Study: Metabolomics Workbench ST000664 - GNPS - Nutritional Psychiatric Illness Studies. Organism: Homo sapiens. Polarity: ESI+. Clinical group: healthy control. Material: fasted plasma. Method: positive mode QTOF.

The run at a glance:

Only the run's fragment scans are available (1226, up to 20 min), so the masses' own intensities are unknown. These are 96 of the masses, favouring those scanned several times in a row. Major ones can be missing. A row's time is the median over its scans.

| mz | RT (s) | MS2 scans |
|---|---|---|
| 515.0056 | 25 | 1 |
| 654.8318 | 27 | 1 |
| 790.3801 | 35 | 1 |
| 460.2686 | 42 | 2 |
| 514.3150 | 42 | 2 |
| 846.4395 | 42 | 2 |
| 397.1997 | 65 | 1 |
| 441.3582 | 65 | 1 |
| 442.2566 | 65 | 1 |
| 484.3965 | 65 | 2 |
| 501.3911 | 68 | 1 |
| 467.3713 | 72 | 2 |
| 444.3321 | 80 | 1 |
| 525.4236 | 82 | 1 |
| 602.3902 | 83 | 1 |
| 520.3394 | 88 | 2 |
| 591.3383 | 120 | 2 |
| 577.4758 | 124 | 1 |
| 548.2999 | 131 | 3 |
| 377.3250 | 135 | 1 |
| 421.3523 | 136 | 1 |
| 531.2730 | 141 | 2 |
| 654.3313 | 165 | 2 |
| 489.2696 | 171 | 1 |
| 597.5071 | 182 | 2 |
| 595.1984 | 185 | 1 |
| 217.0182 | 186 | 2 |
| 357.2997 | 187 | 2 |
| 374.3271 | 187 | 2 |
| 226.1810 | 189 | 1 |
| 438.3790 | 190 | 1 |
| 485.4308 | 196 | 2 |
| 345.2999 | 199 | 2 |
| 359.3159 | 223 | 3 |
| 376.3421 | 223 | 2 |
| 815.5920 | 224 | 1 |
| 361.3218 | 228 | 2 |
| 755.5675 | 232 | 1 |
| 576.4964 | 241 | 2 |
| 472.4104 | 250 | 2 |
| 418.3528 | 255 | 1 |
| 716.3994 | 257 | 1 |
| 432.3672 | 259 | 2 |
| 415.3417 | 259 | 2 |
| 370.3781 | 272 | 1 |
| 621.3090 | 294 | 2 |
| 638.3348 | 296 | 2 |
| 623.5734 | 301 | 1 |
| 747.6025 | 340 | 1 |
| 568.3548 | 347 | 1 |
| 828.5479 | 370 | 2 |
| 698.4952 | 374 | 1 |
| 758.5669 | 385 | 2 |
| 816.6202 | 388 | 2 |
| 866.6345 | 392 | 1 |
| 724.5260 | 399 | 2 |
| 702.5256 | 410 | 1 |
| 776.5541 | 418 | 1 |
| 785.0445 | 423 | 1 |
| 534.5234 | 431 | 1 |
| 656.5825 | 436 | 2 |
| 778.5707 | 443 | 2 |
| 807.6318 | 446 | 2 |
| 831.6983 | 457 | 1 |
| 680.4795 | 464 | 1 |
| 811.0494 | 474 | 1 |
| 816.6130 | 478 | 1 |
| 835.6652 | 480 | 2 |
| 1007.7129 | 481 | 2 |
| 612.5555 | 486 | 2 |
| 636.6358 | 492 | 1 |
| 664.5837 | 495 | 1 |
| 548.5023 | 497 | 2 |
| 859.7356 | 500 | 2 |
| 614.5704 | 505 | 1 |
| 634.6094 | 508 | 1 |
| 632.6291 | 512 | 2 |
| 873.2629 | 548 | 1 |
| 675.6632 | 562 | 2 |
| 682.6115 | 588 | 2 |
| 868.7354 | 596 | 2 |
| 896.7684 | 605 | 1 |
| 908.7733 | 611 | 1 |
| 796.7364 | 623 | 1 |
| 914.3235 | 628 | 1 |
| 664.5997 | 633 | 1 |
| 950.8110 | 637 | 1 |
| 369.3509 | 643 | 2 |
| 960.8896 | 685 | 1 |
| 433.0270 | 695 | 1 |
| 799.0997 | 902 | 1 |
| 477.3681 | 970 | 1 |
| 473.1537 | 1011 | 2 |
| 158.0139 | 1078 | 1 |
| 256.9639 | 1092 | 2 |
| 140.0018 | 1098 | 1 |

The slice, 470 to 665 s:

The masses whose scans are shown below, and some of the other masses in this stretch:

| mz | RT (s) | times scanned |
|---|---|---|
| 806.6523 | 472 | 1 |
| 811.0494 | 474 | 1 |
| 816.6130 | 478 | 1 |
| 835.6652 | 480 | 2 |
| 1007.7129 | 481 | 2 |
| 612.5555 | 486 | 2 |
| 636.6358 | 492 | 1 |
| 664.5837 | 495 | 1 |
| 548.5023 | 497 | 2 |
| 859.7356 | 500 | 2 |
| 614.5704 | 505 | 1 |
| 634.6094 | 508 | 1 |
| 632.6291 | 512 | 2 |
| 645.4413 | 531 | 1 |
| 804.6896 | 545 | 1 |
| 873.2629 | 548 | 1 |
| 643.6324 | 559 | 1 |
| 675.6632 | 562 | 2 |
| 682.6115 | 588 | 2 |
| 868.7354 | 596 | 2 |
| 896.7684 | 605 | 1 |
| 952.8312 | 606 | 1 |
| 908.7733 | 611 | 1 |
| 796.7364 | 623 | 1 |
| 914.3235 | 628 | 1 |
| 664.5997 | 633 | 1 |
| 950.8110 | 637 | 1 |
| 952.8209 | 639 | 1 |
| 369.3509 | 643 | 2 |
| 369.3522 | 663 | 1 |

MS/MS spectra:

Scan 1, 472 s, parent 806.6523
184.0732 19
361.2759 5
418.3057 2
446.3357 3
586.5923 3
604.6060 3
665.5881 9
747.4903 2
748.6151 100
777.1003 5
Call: Ion formula probably C46H89NNaO8+.

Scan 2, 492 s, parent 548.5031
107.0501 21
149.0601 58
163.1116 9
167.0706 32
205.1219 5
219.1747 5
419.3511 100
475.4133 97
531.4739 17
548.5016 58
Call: Composition C35H66NO3+; not identified further. Estimated probability 1.00. Likely class: Fatty Acyls.
Fragment ions: 548.5016: C35H66NO3+ (precursor) | 475.4133: C31H55O3+ loss of C4H11N | 419.3511: C27H47O3+ loss of C8H19N | 219.1747: C15H23O+ | 205.1219: C13H17O2+ | 167.0706: C9H11O3+ | 163.1116: C11H15O+ | 149.0601: C9H9O2+ | 107.0501: C7H7O+

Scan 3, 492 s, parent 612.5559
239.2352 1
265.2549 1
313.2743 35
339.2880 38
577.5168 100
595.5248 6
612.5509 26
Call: [M+NH4]+ of DG 16:0_18:1, C37H70O5 (rule-based lipid annotation).
Fragment ions: 612.5509: C37H74NO5+ (precursor) | 577.5168: C37H69O4+ loss of H2O + NH3 | 339.2880: C21H39O3+ | 313.2743: C19H37O3+

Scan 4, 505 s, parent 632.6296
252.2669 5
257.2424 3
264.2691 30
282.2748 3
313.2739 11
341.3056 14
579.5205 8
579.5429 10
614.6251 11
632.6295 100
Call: [M+H-H2O]+ of Cer 18:1;O2/24:0, C42H83NO3 (rule-based lipid annotation). Double-bond positions are not determined.
Fragment ions: 632.6295: C42H82NO2+ (precursor) | 614.6251: C42H80NO+ loss of H2O | 264.2691: C18H34N+

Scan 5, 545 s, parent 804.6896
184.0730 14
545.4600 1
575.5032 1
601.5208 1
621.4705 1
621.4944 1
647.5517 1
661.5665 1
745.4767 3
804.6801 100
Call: Ion formula probably C46H95NO7P+. Estimated probability 0.59.
Fragment ions: 804.6801: C46H95NO7P+ (precursor) | 184.0730: C5H15NO4P+

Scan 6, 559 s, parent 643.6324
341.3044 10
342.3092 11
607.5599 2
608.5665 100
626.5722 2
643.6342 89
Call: Reads as inorganic or metal-containing ion. Estimated probability 0.80.

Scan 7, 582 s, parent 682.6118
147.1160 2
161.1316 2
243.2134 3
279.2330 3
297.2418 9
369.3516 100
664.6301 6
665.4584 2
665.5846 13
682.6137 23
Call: Lipid CE 18:2;O (C45H76O3, [M+NH4]+); chains and positions are not fixed. Estimated probability 0.98.
Fragment ions: 682.6137: C45H80NO3+ (precursor) | 665.5846: C45H77O3+ loss of NH3 | 369.3516: C27H45+ | 297.2418: C18H33O3+

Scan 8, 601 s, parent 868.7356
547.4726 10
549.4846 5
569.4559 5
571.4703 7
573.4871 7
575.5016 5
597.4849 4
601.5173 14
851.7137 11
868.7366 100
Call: triacylglycerol; TG 52:6; C55H94O6; [M+NH4]+. Only the total of carbons and double bonds is known.
Fragment ions: 868.7366: C55H98NO6+ (precursor) | 851.7137: C55H95O6+ loss of NH3 | 601.5173: C39H69O4+ | 575.5016: C37H67O4+ | 573.4871: C37H65O4+ | 571.4703: C37H63O4+ | 569.4559: C37H61O4+ | 547.4726: C35H63O4+

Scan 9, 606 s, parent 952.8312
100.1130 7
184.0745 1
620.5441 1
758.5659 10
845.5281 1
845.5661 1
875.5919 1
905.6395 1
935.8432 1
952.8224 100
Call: Small ions: 100.1130 C6H14N+. No confident formula. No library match.

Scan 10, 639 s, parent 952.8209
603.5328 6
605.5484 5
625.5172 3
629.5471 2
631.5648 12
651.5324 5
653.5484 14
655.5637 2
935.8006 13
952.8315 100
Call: Composition C61H108NO6+; not identified further. What was isolated is the M+2 isotope of that ion. Estimated probability 0.93.

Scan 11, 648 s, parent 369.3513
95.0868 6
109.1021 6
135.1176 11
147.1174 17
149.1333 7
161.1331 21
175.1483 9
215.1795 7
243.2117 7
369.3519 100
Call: Composition C27H45+; not identified further. Estimated probability 1.00.
Fragment ions: 369.3519: C27H45+ (precursor) | 243.2117: C18H27+ loss of C9H18 | 215.1795: C16H23+ loss of C11H22 | 175.1483: C13H19+ loss of C14H26 | 161.1331: C12H17+ | 149.1333: C11H17+ | 147.1174: C11H15+ | 135.1176: C10H15+ | 109.1021: C8H13+ | 95.0868: C7H11+

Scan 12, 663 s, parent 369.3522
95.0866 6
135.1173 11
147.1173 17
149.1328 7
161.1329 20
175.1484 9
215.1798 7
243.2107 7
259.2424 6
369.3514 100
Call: Composition C27H45+; not identified further. Estimated probability 1.00. Likely class: Steroids and steroid derivatives.
Fragment ions: 369.3514: C27H45+ (precursor) | 259.2424: C19H31+ loss of C8H14 | 243.2107: C18H27+ loss of C9H18 | 215.1798: C16H23+ loss of C11H22 | 175.1484: C13H19+ loss of C14H26 | 161.1329: C12H17+ | 149.1328: C11H17+ | 147.1173: C11H15+ | 135.1173: C10H15+ | 95.0866: C7H11+

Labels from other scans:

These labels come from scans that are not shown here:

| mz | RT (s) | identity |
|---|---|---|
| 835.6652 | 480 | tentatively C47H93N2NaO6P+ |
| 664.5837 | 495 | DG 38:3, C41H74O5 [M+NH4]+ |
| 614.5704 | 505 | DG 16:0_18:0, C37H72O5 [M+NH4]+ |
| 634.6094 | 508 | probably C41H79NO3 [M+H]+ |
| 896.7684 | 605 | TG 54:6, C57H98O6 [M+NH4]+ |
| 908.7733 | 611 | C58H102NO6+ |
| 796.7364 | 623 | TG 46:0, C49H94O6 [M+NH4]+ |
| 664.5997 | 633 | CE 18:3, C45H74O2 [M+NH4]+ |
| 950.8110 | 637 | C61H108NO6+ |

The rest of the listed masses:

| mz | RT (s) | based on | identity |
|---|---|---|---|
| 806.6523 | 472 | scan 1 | tentatively C46H89NNaO8+ |
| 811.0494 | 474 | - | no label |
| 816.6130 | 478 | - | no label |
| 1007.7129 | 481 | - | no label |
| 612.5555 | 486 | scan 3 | DG 16:0_18:1, C37H70O5 [M+NH4]+ |
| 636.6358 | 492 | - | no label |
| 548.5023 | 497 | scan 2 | C35H66NO3+ |
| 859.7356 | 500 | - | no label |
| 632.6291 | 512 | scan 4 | Cer 18:1;O2/24:0, C42H83NO3 [M+H-H2O]+ |
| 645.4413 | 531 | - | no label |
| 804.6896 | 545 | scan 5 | tentatively C46H95NO7P+ |
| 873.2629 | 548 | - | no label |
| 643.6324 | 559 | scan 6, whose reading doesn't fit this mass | no label |
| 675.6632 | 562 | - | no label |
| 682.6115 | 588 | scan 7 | CE 18:2;O, C45H76O3 [M+NH4]+ |
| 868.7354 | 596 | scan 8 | TG 52:6, C55H94O6 [M+NH4]+ |
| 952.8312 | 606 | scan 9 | no label |
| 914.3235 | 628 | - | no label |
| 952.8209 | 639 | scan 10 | perhaps an isotope peak of C61H108NO6+ |
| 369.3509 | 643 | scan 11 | C27H45+ |
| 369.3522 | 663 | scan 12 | C27H45+ |